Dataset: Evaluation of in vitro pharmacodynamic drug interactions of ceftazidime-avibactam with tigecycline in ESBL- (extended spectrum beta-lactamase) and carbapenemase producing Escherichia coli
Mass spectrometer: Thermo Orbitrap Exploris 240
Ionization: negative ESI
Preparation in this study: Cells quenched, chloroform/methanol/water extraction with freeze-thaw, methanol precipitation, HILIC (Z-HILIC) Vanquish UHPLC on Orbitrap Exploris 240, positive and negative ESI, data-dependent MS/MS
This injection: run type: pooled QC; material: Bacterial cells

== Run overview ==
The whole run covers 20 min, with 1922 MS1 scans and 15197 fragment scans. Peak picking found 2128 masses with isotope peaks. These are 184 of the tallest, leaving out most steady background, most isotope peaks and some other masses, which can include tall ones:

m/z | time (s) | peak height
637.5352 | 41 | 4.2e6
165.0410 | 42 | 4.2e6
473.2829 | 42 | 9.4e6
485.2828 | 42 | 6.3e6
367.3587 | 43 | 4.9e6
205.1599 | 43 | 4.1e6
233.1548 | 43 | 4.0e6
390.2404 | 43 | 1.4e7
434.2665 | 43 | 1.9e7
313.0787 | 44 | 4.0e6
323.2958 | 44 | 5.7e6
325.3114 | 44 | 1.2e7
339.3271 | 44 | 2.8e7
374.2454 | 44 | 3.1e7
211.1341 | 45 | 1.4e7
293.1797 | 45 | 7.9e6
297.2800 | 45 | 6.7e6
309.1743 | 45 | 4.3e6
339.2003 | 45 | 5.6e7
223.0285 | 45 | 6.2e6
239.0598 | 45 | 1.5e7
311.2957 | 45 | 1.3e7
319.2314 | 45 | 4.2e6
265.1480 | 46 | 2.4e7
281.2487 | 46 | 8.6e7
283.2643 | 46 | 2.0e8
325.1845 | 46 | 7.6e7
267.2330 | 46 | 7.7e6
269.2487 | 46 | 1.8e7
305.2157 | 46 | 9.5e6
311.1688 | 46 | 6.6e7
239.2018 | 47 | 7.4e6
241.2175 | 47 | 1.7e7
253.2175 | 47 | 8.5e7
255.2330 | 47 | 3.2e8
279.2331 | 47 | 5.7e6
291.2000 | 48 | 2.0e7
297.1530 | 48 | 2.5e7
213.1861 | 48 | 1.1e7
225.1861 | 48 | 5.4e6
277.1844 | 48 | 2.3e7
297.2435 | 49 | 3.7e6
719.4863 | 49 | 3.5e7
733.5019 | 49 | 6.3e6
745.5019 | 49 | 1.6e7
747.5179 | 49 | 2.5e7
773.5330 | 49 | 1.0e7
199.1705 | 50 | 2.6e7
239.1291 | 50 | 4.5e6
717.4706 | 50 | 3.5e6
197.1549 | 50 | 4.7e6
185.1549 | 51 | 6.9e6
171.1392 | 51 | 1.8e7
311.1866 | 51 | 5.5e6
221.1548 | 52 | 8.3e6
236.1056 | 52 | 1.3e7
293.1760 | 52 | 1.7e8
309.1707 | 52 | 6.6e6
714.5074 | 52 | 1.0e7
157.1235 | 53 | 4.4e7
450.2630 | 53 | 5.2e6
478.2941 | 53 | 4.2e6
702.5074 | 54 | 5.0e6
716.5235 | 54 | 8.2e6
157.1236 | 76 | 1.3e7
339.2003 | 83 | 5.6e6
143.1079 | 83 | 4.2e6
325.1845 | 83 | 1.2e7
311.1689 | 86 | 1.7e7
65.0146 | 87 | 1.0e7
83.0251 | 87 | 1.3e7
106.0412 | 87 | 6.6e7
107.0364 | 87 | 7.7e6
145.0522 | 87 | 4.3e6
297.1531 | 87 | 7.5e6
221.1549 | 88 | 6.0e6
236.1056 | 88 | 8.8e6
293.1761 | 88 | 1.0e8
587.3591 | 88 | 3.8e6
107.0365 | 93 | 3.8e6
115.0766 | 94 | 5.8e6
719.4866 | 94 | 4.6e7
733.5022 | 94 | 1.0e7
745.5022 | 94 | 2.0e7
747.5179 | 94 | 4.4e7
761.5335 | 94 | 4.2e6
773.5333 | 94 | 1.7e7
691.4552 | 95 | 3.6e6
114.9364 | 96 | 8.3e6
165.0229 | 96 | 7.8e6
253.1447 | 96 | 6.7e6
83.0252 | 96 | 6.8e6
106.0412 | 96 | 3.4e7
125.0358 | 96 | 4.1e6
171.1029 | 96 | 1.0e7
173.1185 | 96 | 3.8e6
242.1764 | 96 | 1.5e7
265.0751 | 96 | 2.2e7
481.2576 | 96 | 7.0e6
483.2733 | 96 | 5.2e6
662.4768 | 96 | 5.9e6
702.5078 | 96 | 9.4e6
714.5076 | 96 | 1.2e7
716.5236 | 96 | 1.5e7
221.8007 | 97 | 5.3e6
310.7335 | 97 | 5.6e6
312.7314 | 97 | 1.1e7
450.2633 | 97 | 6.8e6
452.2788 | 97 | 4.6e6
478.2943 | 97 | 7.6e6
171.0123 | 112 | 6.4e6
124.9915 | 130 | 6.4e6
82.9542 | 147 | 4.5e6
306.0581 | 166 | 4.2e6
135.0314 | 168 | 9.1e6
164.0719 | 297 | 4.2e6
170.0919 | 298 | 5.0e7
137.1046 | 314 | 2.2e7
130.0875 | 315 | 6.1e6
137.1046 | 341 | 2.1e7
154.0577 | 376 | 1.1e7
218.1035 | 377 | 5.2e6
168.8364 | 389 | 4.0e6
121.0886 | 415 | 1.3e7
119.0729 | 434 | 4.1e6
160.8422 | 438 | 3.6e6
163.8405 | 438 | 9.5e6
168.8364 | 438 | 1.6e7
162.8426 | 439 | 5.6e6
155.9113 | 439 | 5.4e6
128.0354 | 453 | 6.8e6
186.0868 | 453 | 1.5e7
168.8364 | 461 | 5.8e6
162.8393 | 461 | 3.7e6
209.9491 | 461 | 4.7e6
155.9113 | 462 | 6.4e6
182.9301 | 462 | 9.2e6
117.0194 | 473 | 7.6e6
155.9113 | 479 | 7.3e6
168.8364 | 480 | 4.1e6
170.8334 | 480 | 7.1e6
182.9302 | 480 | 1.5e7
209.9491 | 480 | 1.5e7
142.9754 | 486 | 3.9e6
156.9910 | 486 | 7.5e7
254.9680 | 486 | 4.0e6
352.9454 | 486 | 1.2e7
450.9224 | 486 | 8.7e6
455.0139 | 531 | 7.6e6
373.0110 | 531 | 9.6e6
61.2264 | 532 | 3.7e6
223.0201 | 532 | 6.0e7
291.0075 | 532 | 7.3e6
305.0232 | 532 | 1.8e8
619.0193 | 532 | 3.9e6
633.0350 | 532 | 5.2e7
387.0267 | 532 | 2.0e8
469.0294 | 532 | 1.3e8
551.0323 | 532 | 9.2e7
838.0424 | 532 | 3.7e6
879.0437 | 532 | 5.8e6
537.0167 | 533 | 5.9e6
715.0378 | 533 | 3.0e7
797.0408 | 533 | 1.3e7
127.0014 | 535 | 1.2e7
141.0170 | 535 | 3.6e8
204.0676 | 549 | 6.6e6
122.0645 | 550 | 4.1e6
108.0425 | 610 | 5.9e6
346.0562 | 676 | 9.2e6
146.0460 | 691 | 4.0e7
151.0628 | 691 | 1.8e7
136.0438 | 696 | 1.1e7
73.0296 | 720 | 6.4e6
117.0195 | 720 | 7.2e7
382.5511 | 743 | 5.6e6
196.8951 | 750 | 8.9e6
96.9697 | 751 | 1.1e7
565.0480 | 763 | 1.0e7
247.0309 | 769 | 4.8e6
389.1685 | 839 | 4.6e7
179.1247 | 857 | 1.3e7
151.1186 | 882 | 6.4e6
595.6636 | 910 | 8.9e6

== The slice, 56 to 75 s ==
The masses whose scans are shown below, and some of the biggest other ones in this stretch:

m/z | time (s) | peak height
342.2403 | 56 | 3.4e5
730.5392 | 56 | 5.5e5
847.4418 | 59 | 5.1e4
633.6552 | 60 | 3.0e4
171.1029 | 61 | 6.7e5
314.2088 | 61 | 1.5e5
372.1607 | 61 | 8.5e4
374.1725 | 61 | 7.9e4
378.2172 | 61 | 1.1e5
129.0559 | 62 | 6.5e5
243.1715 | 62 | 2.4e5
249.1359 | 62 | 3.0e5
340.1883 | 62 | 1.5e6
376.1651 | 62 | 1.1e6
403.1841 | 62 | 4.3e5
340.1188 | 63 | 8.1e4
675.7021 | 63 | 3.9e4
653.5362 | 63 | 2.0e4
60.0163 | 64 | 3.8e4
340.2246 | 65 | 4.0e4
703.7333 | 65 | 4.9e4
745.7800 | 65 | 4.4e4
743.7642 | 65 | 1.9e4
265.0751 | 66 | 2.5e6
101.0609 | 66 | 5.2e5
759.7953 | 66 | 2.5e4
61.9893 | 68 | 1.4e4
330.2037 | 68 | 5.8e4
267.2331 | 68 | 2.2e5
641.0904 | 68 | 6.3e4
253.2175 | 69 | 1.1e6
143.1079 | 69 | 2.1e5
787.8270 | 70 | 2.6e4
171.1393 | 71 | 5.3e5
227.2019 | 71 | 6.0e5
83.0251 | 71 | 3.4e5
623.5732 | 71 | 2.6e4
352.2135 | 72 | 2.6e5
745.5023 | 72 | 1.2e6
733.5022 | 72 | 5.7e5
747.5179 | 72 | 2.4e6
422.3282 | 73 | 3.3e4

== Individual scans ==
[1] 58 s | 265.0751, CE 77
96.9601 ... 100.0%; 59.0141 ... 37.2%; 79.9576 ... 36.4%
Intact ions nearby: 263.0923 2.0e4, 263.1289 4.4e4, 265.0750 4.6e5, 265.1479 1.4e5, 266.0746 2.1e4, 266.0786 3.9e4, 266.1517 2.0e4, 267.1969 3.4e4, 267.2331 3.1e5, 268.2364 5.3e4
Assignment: Best ion formula, uncertain: C10H17O6S-. Confidence 0.72.
Assigned peaks:
  m/z 59.0141 C2H3O2-
  m/z 96.9601 HO4S-

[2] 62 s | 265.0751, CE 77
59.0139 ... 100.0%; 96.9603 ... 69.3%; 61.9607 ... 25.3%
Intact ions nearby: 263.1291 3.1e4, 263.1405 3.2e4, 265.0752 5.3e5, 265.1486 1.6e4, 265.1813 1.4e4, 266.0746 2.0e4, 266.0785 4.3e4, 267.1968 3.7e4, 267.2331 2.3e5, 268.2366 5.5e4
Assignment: Best ion formula, uncertain: C10H17O6S-. Confidence 0.55.
Assigned peaks:
  m/z 59.0139 C2H3O2-
  m/z 96.9603 HO4S-

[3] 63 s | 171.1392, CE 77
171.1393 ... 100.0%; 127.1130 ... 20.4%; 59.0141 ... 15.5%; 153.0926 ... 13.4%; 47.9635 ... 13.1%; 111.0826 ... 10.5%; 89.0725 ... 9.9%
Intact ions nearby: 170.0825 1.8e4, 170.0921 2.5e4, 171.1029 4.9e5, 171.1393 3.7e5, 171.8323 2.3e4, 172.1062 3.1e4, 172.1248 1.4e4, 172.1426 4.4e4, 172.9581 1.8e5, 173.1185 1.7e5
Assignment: Ion C10H19O2-, likely [M-H]- of C10H20O2; structure open. This scan alone may not settle the call. Confidence 0.87. The spectrum may be mixed.
Assigned peaks:
  m/z 59.0141 C2H3O2-
  m/z 111.0826 C7H11O-
  m/z 127.1130 C8H15O-
  m/z 171.1393 C10H19O2- (precursor)

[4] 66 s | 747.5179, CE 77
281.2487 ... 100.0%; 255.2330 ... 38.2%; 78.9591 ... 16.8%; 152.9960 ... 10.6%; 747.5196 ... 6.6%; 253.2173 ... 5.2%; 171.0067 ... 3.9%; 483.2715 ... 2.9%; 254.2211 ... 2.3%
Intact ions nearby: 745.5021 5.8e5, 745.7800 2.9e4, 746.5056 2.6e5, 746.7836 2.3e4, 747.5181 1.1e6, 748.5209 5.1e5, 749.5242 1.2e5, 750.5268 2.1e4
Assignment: PG 16:0_18:1, C40H77O10P, [M-H]-; phosphatidylglycerol (or its isomer BMP) by its class-specific fragments.
Assigned peaks:
  m/z 78.9591 O3P-
  m/z 152.9960 C3H6O5P-
  m/z 253.2173 C16H29O2-
  m/z 255.2330 C16H31O2-
  m/z 281.2487 C18H33O2-
  m/z 747.5196 C40H76O10P- (precursor)

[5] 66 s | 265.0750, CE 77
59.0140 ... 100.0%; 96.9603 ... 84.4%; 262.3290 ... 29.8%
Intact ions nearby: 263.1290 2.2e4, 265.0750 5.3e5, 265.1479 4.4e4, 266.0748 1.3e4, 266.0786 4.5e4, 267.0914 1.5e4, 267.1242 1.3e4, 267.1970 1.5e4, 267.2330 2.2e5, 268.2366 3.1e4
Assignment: Best ion formula, uncertain: C10H17O6S-. Confidence 0.83.
Assigned peaks:
  m/z 59.0140 C2H3O2-
  m/z 96.9603 HO4S-

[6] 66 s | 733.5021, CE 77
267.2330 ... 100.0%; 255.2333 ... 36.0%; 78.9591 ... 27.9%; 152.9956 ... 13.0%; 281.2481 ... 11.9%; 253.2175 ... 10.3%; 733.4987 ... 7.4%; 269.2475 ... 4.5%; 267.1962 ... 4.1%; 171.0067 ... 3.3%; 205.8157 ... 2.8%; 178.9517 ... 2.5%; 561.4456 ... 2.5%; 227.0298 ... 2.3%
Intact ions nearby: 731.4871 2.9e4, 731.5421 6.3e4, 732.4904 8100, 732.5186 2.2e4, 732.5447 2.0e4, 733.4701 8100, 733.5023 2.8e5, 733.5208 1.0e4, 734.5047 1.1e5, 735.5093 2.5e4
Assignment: The fragments point to phosphatidylglycerol (or its isomer BMP): PG 16:0_17:1, C39H75O10P, [M-H]-.
Assigned peaks:
  m/z 78.9591 O3P-
  m/z 152.9956 C3H6O5P-
  m/z 253.2175 C16H29O2-
  m/z 255.2333 C16H31O2-
  m/z 267.1962 C16H27O3-
  m/z 267.2330 C17H31O2-
  m/z 281.2481 C18H33O2-
  m/z 733.4987 C39H74O10P- (precursor)

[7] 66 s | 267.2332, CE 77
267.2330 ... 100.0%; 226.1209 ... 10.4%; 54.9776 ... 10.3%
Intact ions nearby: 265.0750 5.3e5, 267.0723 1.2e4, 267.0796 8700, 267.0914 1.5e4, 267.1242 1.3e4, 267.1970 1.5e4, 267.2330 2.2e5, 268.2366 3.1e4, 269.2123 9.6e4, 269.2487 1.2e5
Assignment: Best ion formula, uncertain: C17H31O2-. This scan alone may not settle the call.

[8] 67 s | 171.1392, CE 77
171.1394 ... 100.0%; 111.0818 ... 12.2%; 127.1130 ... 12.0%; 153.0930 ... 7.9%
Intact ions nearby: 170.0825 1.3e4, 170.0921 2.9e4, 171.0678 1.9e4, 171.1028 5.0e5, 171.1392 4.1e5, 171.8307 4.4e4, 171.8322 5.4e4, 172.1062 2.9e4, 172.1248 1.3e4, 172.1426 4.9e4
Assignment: Ion C10H19O2-, likely [M-H]- of C10H20O2; structure open. Confidence 0.89. The spectrum may be mixed.
Ranked candidates for C10H20O2 [M-H]-:
  0.26 2-ethyl-2,5-dimethylhexanoic acid, CCC(C)(CCC(C)C)C(=O)O
  0.12 2-ethyl-4,4-dimethylhexanoic acid, CCC(CC(C)(C)CC)C(=O)O
  0.03 3,5-dimethyloctanoic acid, CCCC(C)CC(C)CC(=O)O (in silico)
  0.59 not listed
Assigned peaks:
  m/z 111.0818 C7H11O-
  m/z 127.1130 C8H15O-
  m/z 171.1394 C10H19O2- (precursor)

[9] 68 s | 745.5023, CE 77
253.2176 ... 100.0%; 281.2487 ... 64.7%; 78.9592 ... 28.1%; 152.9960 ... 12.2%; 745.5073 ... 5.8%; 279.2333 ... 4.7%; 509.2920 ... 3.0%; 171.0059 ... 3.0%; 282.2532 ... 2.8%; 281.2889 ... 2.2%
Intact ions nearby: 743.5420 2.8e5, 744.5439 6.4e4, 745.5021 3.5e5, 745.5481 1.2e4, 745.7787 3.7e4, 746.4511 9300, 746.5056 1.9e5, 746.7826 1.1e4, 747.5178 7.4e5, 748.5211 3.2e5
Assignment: Lipid: PG 16:1_18:1 (C40H75O10P, [M-H]-).
Assigned peaks:
  m/z 78.9592 O3P-
  m/z 152.9960 C3H6O5P-
  m/z 253.2176 C16H29O2-
  m/z 279.2333 C18H31O2-
  m/z 281.2487 C18H33O2-
  m/z 745.5073 C40H74O10P- (precursor)

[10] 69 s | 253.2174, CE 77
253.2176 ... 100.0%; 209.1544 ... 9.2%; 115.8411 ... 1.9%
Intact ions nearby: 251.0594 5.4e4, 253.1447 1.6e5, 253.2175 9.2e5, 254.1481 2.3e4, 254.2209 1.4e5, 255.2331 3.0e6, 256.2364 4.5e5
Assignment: Ion C16H29O2-, likely [M-H]- of C16H30O2; structure open. This scan alone may not settle the call. Confidence 0.76.
Assigned peaks:
  m/z 209.1544 C13H21O2-
  m/z 253.2176 C16H29O2- (precursor)

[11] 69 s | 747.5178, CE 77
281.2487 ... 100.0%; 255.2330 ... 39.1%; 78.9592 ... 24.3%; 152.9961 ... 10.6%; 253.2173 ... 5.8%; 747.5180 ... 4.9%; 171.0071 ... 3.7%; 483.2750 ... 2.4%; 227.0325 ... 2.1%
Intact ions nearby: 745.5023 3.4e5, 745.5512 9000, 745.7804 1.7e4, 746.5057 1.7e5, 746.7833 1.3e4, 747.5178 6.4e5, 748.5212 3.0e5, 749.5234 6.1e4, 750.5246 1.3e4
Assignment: The fragments point to phosphatidylglycerol (or its isomer BMP): PG 16:0_18:1, C40H77O10P, [M-H]-.
Assigned peaks:
  m/z 78.9592 O3P-
  m/z 152.9961 C3H6O5P-
  m/z 253.2173 C16H29O2-
  m/z 255.2330 C16H31O2-
  m/z 281.2487 C18H33O2-
  m/z 747.5180 C40H76O10P- (precursor)

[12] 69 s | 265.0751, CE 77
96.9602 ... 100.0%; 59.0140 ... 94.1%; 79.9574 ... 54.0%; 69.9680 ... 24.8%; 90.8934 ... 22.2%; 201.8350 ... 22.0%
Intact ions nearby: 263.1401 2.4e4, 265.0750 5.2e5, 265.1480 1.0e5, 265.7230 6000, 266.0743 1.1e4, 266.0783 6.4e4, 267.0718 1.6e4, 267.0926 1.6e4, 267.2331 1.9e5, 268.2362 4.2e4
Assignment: Best ion formula, uncertain: C10H17O6S-. Confidence 0.72.
Assigned peaks:
  m/z 59.0140 C2H3O2-
  m/z 96.9602 HO4S-

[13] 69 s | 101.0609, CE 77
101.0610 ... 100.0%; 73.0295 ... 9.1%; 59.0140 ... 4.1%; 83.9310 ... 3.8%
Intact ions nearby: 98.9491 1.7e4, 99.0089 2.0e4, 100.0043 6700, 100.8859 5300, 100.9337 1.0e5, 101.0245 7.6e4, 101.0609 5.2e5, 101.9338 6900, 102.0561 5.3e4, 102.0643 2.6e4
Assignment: Composition C5H9O2-; not identified further. Confidence 1.00.
Assigned peaks:
  m/z 59.0140 C2H3O2-
  m/z 73.0295 C3H5O2-
  m/z 101.0610 C5H9O2- (precursor)

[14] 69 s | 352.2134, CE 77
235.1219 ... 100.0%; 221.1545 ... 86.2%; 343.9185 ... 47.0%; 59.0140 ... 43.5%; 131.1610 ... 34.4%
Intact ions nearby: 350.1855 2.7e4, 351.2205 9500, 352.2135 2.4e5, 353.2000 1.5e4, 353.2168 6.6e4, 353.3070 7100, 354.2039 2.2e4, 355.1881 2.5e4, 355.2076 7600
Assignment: Composition C19H30NO5-; not identified further. This scan alone may not settle the call. Confidence 0.95.
Ranked candidates for C18H29NO3 [M+HCOO]-:
  0.12 Fawcettiine (beta-Lofoline), CC(=O)OC1CC2C(O)C(C)CC34C1CCCN3CCCC24
  0.88 not listed
Assigned peaks:
  m/z 59.0140 C2H3O2-
  m/z 221.1545 C14H21O2-
  m/z 235.1219 C13H17NO3-•

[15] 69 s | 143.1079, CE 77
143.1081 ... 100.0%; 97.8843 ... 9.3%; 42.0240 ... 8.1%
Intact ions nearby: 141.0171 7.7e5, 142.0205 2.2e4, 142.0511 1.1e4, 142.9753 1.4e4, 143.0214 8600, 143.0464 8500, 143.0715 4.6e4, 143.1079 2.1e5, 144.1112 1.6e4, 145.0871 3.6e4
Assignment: Composition C8H15O2-; not identified further. This scan alone may not settle the call.

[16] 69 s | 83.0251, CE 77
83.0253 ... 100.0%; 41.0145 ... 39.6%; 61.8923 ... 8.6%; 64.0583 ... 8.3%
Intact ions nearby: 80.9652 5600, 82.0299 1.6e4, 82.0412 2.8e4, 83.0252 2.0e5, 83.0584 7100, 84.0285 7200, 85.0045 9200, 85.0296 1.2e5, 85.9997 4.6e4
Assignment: Composition C3H3N2O-; not identified further. Confidence 1.00.
Ranked candidates for C3H4N2O [M-H]-:
  0.28 1,3-Dihydroimidazol-2-one, O=c1[nH]cc[nH]1
  0.04 Cyanoacetamide, N#CCC(N)=O
  0.04 4H-1,3-oxazol-5-imine, N=C1CN=CO1
  0.64 not listed

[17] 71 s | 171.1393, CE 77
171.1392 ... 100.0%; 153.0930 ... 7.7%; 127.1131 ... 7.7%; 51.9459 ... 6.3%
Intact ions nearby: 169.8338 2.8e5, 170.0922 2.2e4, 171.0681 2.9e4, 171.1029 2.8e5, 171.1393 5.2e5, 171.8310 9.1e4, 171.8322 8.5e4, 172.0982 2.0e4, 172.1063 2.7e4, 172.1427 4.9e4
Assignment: Ion C10H19O2-, likely [M-H]- of C10H20O2; structure open.

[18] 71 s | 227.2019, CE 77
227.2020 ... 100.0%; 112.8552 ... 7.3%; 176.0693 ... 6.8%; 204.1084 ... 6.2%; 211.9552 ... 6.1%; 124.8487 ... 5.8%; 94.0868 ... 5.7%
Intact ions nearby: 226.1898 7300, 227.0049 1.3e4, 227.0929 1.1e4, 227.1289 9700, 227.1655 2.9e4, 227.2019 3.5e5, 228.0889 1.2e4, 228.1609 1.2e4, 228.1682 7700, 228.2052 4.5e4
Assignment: Best ion formula, uncertain: C14H27O2-. May be an in-source fragment.

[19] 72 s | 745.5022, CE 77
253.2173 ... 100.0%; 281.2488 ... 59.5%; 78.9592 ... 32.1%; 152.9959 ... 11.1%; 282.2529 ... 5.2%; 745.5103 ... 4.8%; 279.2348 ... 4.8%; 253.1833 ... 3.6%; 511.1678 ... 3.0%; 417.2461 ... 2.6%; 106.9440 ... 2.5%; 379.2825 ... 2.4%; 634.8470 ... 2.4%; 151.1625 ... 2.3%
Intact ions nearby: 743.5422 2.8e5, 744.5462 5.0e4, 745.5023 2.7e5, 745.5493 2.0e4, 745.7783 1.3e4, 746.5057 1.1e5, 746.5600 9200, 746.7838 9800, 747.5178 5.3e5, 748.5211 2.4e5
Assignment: [M-H]- of PG 16:1_18:1, C40H75O10P (rule-based lipid annotation).
Assigned peaks:
  m/z 78.9592 O3P-
  m/z 152.9959 C3H6O5P-
  m/z 253.2173 C16H29O2-
  m/z 281.2488 C18H33O2-
  m/z 745.5103 C40H74O10P- (precursor)

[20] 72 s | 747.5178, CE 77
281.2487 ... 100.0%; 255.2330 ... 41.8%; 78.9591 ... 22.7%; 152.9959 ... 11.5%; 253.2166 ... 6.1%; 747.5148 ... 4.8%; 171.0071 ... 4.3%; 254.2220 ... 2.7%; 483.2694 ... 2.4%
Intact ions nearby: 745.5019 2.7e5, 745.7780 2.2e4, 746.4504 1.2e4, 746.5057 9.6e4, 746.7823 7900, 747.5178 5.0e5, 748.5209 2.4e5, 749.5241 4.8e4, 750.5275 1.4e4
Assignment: [M-H]- of PG 16:0_18:1, C40H77O10P (rule-based lipid annotation).
Assigned peaks:
  m/z 78.9591 O3P-
  m/z 152.9959 C3H6O5P-
  m/z 171.0071 C3H8O6P-
  m/z 253.2166 C16H29O2-
  m/z 255.2330 C16H31O2-
  m/z 281.2487 C18H33O2-
  m/z 747.5148 C40H76O10P- (precursor)

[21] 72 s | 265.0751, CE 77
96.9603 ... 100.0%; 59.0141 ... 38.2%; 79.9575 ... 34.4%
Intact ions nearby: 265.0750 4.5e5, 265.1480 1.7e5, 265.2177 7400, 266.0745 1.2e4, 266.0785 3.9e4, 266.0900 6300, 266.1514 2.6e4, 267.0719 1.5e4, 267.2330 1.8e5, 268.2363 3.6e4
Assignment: Best ion formula, uncertain: C10H17O6S-. Confidence 0.72.
Assigned peaks:
  m/z 59.0141 C2H3O2-
  m/z 96.9603 HO4S-

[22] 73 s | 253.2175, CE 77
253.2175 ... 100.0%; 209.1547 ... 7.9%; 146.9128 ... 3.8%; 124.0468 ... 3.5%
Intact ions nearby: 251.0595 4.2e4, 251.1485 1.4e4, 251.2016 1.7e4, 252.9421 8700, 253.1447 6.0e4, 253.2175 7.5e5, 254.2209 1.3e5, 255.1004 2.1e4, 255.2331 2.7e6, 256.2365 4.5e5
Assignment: Composition C16H29O2-; not identified further. May be an in-source fragment. Confidence 1.00.
Assigned peaks:
  m/z 209.1547 C13H21O2-
  m/z 253.2175 C16H29O2- (precursor)

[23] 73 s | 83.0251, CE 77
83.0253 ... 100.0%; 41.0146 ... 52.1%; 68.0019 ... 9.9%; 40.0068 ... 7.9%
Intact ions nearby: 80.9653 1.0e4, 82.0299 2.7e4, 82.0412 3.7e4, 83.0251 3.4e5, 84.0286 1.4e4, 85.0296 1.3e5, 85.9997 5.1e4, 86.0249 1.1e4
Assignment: Ion C3H3N2O-, likely [M-H]- of C3H4N2O; structure open. Confidence 0.99.
Ranked candidates for C3H4N2O [M-H]-:
  0.43 N-cyanoacetamide, CC(=O)NC#N
  0.57 not listed
Assigned peaks:
  m/z 68.0019 C2N2O-•
  m/z 83.0253 C3H3N2O- (precursor)

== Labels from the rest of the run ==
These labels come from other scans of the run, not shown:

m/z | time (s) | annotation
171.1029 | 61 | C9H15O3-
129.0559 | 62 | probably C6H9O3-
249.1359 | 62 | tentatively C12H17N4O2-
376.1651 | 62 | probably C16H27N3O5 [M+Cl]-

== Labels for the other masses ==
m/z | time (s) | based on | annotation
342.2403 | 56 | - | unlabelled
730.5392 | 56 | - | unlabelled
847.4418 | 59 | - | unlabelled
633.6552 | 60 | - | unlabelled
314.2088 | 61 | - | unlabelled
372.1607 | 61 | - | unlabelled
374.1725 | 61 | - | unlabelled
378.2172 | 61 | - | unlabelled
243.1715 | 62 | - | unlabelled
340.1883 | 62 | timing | probably [M-H]- of the molecule that gives 376.1651 (C16H27N3O5)
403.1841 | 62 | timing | probably [M+NO3]- of the molecule that gives 376.1651 (C16H27N3O5)
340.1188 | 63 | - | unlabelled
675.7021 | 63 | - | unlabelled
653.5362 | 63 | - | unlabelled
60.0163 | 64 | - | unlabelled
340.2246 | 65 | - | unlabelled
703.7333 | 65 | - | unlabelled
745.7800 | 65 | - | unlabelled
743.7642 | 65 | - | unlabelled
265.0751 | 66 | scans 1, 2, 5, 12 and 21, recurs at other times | tentatively C10H17O6S- (perhaps background, or a peak's tail)
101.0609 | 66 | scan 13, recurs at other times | C5H9O2- (perhaps background, or a peak's tail)
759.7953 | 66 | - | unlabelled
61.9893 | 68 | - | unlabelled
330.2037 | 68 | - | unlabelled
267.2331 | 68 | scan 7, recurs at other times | tentatively C17H31O2- (perhaps background, or a peak's tail)
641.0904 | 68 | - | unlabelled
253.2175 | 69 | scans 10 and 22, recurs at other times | probably C16H30O2 [M-H]- (perhaps background, or a peak's tail)
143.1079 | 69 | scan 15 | probably C8H15O2-
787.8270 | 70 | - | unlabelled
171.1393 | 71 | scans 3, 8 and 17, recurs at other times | probably C10H20O2 [M-H]- (the spectrum may be mixed) (perhaps background, or a peak's tail)
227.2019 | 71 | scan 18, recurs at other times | tentatively C14H27O2- (perhaps background, or a peak's tail)
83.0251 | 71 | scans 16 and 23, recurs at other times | probably C3H4N2O [M-H]- (perhaps background, or a peak's tail)
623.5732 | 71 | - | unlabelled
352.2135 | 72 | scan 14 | probably C19H30NO5-
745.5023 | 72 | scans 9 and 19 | PG 16:1_18:1 or its isomer BMP, C40H75O10P [M-H]-
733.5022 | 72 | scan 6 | PG 16:0_17:1 or its isomer BMP, C39H75O10P [M-H]-
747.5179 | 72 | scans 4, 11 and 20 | PG 16:0_18:1 or its isomer BMP, C40H77O10P [M-H]-
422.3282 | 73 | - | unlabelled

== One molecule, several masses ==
- At 62 s, 3 masses probably come from one molecule, C16H27N3O5: 376.1651 [M+Cl]-, 340.1883 [M-H]- and 403.1841 [M+NO3]-.